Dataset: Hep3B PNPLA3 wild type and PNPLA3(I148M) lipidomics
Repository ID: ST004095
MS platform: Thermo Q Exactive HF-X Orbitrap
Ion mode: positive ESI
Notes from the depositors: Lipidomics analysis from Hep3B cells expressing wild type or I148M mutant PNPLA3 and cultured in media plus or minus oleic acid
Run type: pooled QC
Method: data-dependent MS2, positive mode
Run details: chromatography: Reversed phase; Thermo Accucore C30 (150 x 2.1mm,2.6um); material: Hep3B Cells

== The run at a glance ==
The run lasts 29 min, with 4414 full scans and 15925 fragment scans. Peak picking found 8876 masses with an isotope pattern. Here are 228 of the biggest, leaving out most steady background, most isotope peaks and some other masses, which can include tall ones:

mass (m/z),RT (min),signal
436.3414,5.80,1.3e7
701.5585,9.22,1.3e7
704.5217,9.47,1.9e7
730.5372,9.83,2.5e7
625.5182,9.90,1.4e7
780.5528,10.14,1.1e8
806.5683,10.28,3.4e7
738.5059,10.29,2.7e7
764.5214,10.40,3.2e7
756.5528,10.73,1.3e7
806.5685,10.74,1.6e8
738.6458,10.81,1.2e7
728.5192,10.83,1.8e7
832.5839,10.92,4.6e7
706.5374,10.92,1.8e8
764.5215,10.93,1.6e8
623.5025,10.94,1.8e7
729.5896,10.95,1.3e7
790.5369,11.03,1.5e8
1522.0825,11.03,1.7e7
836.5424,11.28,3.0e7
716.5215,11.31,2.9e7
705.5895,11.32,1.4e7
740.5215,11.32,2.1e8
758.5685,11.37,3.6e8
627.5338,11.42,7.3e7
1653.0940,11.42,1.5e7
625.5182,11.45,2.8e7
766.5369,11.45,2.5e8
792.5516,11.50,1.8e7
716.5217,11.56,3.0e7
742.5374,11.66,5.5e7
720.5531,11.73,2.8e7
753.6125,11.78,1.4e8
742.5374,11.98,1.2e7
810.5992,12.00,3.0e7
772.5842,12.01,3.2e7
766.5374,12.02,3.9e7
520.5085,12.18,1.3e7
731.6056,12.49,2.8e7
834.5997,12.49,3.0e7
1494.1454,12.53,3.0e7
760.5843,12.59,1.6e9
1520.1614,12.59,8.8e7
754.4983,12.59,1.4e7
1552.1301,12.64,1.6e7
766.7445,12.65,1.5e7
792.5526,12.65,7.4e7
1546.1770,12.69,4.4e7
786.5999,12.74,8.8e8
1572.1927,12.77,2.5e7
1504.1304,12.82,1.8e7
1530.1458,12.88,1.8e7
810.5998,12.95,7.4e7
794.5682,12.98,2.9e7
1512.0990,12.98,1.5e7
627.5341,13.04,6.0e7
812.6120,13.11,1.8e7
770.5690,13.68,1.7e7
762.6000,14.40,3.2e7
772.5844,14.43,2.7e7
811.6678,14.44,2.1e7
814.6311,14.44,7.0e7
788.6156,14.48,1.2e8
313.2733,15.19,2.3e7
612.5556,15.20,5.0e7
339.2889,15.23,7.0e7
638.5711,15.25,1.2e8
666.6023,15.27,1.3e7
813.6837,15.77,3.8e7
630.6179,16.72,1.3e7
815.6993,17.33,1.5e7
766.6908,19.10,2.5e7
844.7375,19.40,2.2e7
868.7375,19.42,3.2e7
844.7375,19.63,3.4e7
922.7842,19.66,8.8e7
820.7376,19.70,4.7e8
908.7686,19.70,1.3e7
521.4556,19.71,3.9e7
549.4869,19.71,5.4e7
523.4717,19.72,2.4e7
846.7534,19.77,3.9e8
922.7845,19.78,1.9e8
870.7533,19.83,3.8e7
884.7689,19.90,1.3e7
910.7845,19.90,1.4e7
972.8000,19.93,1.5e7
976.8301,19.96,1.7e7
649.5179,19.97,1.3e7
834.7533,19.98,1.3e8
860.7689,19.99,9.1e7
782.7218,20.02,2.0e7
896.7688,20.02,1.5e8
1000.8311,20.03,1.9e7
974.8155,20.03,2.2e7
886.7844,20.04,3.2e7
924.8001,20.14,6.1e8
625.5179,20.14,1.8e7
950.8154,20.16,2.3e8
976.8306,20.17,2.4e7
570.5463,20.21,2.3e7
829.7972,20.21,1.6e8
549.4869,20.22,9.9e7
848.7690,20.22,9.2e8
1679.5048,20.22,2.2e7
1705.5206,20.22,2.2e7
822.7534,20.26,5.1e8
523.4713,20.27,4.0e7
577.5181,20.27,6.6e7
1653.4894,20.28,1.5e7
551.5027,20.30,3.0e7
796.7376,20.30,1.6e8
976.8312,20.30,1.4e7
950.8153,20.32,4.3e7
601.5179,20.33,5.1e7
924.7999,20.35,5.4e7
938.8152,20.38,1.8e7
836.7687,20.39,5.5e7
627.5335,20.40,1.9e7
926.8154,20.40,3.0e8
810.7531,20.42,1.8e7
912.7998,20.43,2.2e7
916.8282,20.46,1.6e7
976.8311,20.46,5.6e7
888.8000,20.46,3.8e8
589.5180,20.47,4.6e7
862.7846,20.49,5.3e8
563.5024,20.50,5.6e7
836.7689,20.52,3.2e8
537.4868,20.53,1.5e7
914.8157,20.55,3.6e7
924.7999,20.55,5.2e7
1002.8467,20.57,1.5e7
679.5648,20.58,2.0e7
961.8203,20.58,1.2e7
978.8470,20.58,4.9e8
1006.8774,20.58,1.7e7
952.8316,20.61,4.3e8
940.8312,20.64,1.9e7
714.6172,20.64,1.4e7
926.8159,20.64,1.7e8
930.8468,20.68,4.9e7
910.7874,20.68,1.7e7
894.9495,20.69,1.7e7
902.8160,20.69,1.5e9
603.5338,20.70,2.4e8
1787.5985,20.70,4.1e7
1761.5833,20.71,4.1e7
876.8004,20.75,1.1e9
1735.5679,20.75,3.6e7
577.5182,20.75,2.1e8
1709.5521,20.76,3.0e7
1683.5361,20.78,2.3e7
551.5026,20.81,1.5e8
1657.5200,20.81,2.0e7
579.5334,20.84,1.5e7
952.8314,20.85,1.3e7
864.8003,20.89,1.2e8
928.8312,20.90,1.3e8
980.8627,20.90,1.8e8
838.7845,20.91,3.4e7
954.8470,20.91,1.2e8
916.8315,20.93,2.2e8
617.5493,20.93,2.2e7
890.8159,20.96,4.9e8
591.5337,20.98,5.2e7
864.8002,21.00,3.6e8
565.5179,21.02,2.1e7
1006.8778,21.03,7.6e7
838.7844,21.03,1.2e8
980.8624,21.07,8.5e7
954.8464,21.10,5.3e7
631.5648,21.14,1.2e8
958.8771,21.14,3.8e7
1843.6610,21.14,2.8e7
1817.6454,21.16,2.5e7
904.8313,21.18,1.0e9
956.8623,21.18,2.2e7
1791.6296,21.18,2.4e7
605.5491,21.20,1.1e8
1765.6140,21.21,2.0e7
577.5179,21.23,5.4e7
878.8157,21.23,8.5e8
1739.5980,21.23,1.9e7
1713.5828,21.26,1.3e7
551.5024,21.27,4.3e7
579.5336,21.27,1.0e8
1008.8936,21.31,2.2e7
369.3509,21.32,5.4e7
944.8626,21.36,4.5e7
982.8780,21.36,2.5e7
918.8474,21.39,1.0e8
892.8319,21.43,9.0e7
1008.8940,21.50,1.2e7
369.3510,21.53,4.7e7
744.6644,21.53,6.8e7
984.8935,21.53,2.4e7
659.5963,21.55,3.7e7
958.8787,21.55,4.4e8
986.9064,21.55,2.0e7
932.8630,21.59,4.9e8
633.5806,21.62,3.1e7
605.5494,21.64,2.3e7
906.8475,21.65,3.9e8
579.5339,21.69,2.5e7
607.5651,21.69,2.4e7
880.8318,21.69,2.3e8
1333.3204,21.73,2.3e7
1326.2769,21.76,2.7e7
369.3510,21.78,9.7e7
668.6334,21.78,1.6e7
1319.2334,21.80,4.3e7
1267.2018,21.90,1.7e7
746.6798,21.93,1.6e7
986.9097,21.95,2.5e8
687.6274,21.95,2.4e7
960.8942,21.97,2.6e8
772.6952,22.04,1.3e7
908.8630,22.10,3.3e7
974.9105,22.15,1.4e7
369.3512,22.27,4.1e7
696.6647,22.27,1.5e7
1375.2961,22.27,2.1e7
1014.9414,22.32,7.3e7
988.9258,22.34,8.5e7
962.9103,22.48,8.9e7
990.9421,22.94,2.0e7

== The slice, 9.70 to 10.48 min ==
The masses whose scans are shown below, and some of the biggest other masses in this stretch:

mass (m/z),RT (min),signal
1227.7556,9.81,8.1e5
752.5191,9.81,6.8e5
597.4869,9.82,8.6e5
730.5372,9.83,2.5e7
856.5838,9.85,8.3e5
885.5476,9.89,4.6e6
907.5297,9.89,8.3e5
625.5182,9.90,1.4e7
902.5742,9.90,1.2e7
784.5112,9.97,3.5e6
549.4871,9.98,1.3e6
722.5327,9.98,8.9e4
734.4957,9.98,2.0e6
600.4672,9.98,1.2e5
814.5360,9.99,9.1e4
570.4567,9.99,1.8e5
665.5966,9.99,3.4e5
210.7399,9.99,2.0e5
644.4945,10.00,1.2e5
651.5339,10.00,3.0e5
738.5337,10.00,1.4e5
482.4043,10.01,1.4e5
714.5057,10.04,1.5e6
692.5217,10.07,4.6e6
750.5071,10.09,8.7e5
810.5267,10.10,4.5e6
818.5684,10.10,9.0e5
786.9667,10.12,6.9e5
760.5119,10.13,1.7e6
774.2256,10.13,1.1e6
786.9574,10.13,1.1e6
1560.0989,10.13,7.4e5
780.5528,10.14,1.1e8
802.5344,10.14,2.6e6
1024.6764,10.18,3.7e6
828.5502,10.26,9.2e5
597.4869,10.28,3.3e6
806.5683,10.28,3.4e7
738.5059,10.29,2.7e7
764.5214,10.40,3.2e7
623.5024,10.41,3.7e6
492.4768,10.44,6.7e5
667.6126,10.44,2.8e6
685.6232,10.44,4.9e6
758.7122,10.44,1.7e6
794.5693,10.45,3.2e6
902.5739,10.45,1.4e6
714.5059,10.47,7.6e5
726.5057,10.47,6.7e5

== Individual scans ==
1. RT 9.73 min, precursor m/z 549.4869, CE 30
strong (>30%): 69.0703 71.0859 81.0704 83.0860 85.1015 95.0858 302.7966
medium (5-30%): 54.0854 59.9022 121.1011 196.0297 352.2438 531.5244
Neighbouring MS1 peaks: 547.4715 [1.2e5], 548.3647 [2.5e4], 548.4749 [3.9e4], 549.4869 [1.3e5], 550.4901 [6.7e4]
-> Ion formula C35H65O4+; adduct and structure open. (p = 0.98). Likely class: Glycerolipids. This scan alone may not settle the call.
Annotated peaks:
- 121.1011 = C9H13+
- 95.0858 = C7H11+
- 85.1015 = C6H13+
- 83.0860 = C6H11+
- 81.0704 = C6H9+
- 71.0859 = C5H11+
- 69.0703 = C5H9+

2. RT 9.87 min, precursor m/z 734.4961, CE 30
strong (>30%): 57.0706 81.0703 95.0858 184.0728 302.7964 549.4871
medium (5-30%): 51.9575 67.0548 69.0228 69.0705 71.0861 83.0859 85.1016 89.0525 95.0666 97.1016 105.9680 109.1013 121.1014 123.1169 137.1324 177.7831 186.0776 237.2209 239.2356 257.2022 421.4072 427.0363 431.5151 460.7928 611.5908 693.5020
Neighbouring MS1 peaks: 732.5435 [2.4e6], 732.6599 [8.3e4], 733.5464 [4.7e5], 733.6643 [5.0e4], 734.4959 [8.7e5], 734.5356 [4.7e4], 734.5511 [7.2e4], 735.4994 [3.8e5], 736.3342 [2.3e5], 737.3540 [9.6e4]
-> PS 32:1, C38H72NO10P, [M+H]+; phosphatidylserine by its class-specific fragments. Only the total of carbons and double bonds is known.
Annotated peaks:
- 237.2209 = C16H29O+
- 137.1324 = C10H17+
- 123.1169 = C9H15+
- 121.1014 = C9H13+
- 109.1013 = C8H13+
- 97.1016 = C7H13+
- 95.0858 = C7H11+
- 85.1016 = C6H13+
- 83.0859 = C6H11+
- 81.0703 = C6H9+
- 71.0861 = C5H11+
- 69.0705 = C5H9+
- 67.0548 = C5H7+
- 57.0706 = C4H9+

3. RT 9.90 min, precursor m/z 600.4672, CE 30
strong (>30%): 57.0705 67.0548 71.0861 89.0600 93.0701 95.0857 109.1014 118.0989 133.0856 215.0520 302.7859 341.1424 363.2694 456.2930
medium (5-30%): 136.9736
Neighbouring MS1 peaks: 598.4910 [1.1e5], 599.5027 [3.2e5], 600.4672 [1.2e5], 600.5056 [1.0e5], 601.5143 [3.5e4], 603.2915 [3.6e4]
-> [M+NH4]+ of C30H62O10; a weak lead is Polidocanol, CCCCCCCCCCCCOCCOCCOCCOCCOCCOCCOCCOCCOCCO or something close to it. (p = 0.54). Likely class: Organooxygen compounds.
Annotated peaks:
- 133.0856 = C6H13O3+
- 109.1014 = C8H13+
- 95.0857 = C7H11+
- 93.0701 = C7H9+
- 89.0600 = C4H9O2+
- 71.0861 = C5H11+
- 67.0548 = C5H7+
- 57.0705 = C4H9+

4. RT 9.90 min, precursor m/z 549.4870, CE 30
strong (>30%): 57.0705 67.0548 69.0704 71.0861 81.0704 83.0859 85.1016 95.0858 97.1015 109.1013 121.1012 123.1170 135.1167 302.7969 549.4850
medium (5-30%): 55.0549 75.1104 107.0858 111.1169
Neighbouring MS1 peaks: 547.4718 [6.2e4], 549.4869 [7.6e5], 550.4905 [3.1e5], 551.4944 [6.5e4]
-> Ion formula C35H65O4+; adduct and structure open. (p = 1.00). Likely class: Glycerolipids.
Annotated peaks:
- 549.4850 = C35H65O4+ precursor
- 135.1167 = C10H15+
- 123.1170 = C9H15+
- 121.1012 = C9H13+
- 111.1169 = C8H15+
- 109.1013 = C8H13+
- 107.0858 = C8H11+
- 97.1015 = C7H13+
- 95.0858 = C7H11+
- 85.1016 = C6H13+
- 83.0859 = C6H11+
- 81.0704 = C6H9+
- 71.0861 = C5H11+
- 69.0704 = C5H9+
- 67.0548 = C5H7+
- 57.0705 = C4H9+
- 55.0549 = C4H7+

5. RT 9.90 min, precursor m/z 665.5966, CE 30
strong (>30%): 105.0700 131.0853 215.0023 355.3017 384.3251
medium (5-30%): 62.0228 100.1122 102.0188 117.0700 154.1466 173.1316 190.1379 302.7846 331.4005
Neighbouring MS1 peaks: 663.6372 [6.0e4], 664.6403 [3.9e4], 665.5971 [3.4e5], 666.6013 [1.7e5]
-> Formula: undetermined. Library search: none.

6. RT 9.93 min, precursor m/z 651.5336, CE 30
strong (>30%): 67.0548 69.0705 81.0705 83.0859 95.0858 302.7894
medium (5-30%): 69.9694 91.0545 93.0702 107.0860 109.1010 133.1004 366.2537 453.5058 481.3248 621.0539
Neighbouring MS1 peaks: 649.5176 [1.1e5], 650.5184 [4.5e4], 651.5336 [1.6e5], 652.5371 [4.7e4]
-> Best ion formula, uncertain: C43H71O4+. (p = 0.74).
Annotated peaks:
- 109.1010 = C8H13+
- 107.0860 = C8H11+
- 95.0858 = C7H11+
- 93.0702 = C7H9+
- 91.0545 = C7H7+
- 83.0859 = C6H11+
- 81.0705 = C6H9+
- 69.0705 = C5H9+
- 67.0548 = C5H7+

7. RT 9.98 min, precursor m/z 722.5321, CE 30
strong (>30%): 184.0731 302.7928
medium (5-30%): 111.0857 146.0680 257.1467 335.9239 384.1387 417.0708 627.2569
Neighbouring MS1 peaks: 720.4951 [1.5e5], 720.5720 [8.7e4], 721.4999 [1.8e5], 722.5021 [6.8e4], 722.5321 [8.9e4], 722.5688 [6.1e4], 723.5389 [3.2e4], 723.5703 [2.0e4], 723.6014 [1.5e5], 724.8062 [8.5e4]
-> Tentatively the lipid PS O-32:0 (C38H76NO9P, [M+H]+). (p = 0.66) The spectrum may be mixed.
Annotated peaks:
- 184.0731 = C5H15NO4P+

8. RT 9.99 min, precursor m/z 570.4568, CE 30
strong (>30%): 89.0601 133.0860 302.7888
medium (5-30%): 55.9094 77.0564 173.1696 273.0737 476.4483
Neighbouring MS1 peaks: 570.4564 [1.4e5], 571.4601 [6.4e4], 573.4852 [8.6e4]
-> Formula: undetermined. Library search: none.

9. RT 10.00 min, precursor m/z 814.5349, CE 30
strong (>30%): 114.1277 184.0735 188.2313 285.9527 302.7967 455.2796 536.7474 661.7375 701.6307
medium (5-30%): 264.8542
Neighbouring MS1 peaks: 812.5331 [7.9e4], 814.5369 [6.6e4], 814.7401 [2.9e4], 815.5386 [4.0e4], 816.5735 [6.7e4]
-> Ion formula C45H78NNaO8P+; adduct and structure open. Another ion of the same compound would help confirm this. Some main peaks are unassigned, so the spectrum may be mixed.

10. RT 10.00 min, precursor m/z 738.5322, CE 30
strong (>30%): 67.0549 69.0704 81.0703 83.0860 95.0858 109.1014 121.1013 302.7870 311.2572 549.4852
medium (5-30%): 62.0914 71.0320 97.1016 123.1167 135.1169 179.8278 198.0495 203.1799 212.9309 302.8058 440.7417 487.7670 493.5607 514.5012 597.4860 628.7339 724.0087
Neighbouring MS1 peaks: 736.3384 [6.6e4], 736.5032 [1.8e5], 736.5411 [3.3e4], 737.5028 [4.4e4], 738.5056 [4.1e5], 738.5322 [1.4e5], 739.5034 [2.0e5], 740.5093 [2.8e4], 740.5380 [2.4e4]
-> Formula: undetermined. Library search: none. The spectrum may be mixed.

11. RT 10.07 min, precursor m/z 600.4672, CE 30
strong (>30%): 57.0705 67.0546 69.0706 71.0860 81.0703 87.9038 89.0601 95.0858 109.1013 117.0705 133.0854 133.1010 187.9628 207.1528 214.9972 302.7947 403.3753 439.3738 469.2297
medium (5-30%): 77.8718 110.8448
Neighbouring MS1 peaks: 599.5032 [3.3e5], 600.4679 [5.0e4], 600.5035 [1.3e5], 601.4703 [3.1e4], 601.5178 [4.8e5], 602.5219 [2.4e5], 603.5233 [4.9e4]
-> Ion formula C30H66NO10+; adduct and structure open. (p = 1.00) The spectrum may be mixed.
Annotated peaks:
- 133.1010 = C10H13+
- 133.0854 = C6H13O3+
- 117.0705 = C9H9+
- 109.1013 = C8H13+
- 95.0858 = C7H11+
- 89.0601 = C4H9O2+
- 81.0703 = C6H9+
- 71.0860 = C5H11+
- 69.0706 = C5H9+
- 67.0546 = C5H7+
- 57.0705 = C4H9+

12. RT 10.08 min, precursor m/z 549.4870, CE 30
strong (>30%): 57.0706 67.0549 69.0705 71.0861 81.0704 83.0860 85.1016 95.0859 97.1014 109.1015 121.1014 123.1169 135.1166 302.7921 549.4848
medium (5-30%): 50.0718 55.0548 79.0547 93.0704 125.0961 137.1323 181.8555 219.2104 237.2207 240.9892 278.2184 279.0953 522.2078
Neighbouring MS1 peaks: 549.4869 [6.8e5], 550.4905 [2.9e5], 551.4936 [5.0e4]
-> Ion formula C35H65O4+; adduct and structure open. (p = 1.00). Likely class: Glycerolipids.
Annotated peaks:
- 549.4848 = C35H65O4+ precursor
- 219.2104 = C16H27+
- 137.1323 = C10H17+
- 135.1166 = C10H15+
- 125.0961 = C8H13O+
- 123.1169 = C9H15+
- 121.1014 = C9H13+
- 109.1015 = C8H13+
- 97.1014 = C7H13+
- 95.0859 = C7H11+
- 93.0704 = C7H9+
- 85.1016 = C6H13+
- 83.0860 = C6H11+
- 81.0704 = C6H9+
- 79.0547 = C6H7+
- 71.0861 = C5H11+
- 69.0705 = C5H9+
- 67.0549 = C5H7+
- 57.0706 = C4H9+
- 55.0548 = C4H7+

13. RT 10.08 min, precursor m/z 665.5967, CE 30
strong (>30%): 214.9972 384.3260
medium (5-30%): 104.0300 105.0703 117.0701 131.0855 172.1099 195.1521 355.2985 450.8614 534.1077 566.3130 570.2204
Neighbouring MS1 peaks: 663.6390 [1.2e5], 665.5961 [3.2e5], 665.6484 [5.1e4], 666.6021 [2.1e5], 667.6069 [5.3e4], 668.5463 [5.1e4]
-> Formula: undetermined. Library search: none.

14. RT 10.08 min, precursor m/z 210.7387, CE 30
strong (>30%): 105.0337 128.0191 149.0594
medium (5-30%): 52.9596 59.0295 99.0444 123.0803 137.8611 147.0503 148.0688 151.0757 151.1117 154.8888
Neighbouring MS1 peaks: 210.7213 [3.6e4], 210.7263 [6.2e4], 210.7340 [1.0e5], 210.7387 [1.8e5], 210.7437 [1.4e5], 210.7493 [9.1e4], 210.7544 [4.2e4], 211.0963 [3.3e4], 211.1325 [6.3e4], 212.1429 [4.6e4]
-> Formula: undetermined. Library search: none. The spectrum may be mixed.

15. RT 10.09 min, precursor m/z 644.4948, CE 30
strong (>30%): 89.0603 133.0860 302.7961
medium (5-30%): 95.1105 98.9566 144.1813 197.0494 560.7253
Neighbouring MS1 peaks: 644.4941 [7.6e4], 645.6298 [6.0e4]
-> Formula: undetermined. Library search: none.

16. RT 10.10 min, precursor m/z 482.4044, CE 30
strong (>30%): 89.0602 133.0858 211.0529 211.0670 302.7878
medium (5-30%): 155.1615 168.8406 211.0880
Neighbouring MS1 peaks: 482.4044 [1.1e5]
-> Formula: undetermined. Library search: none.

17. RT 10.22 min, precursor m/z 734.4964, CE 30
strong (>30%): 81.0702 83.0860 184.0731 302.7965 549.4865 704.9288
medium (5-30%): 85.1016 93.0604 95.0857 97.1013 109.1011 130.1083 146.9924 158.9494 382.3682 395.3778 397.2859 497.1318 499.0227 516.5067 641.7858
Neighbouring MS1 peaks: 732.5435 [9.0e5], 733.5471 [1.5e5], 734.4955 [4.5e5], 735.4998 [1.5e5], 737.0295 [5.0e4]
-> Fragments are those of a phosphatidylserine. Mass fits PS 32:1, C38H72NO10P, as [M+H]+.
Annotated peaks:
- 382.3682 = C24H48NO2+
- 146.9924 = C4H3O6+
- 109.1011 = C8H13+
- 97.1013 = C7H13+
- 95.0857 = C7H11+
- 85.1016 = C6H13+
- 83.0860 = C6H11+
- 81.0702 = C6H9+

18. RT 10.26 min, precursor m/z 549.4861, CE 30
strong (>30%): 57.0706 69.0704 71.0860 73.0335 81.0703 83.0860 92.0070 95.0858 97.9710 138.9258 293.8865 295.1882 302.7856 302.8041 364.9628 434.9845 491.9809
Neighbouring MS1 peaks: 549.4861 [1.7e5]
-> Ion formula C35H65O4+; adduct and structure open. This scan alone may not settle the call. Some main peaks are unassigned, so the spectrum may be mixed.

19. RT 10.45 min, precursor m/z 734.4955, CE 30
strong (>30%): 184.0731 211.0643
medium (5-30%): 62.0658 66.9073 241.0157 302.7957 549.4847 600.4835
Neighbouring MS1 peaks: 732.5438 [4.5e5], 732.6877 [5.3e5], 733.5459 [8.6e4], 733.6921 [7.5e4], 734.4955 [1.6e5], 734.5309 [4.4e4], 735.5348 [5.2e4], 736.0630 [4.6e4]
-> Best ion formula, uncertain: C38H73NO10P+. (p = 0.69).
Annotated peaks:
- 600.4835 = C34H66NO7+
- 184.0731 = C5H15NO4P+

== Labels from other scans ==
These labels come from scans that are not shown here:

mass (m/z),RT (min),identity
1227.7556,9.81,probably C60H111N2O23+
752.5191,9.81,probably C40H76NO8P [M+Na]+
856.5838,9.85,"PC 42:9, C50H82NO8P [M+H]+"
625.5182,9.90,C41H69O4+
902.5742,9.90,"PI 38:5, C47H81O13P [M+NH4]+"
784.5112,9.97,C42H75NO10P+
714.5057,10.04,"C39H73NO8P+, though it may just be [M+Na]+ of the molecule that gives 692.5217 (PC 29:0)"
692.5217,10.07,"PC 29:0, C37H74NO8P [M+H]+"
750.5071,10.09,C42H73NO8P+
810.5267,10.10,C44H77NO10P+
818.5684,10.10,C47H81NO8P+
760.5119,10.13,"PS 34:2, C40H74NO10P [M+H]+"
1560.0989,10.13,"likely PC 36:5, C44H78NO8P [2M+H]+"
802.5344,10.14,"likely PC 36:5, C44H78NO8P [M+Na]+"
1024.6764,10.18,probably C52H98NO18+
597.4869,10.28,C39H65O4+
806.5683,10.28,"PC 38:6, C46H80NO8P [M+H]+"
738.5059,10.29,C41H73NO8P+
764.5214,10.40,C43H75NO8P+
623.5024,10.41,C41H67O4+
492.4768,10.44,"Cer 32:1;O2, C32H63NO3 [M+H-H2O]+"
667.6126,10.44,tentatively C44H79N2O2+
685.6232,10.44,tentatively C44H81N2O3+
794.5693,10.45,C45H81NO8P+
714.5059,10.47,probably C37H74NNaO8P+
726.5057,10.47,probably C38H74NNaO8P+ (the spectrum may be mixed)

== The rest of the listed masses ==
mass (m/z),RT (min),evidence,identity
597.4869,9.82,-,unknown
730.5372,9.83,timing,probably [M+H]+ of the molecule that gives 752.5191 (C40H76NO8P)
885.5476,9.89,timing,probably [M+H]+ of the molecule that gives 902.5742 (PI 38:5)
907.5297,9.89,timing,probably [M+Na]+ of the molecule that gives 902.5742 (PI 38:5)
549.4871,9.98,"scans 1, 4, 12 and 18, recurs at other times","probably C35H65O4+ (perhaps background, or a peak's tail)"
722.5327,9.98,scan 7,"tentatively PS O-32:0, C38H76NO9P [M+H]+ (the spectrum may be mixed)"
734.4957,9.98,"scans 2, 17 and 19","PS 32:1, C38H72NO10P [M+H]+"
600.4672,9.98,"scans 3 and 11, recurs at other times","tentatively Polidocanol or an isomer, C30H62O10 [M+NH4]+, usually a lab contaminant (perhaps background, or a peak's tail)"
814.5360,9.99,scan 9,probably C45H78NNaO8P+ (the spectrum may be mixed)
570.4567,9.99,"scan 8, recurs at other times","unknown (perhaps background, or a peak's tail)"
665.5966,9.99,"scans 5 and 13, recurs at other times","unknown (perhaps background, or a peak's tail)"
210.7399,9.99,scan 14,unknown
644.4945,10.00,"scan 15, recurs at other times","unknown (perhaps background, or a peak's tail)"
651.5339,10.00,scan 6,tentatively C43H71O4+
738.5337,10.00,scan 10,unknown
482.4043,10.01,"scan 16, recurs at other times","unknown (perhaps background, or a peak's tail)"
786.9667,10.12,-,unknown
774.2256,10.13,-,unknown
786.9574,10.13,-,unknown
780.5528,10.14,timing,probably [M+H]+ of the molecule that gives 802.5344 (likely PC 36:5)
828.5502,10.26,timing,probably [M+Na]+ of the molecule that gives 806.5683 (PC 38:6)
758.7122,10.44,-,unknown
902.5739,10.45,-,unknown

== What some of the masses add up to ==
- At 9.81 min, 2 masses probably come from one molecule, C40H76NO8P: 752.5191 [M+Na]+ and 730.5372 [M+H]+.
- At 9.90 min, 3 masses probably come from one molecule, PI 38:5 (C47H81O13P): 902.5742 [M+NH4]+, 885.5476 [M+H]+ and 907.5297 [M+Na]+.
- At 10.14 min, 2 masses probably come from one molecule, likely PC 36:5 (C44H78NO8P): 802.5344 [M+Na]+ and 780.5528 [M+H]+.
- At 10.28 min, 2 masses probably come from one molecule, PC 38:6 (C46H80NO8P): 806.5683 [M+H]+ and 828.5502 [M+Na]+.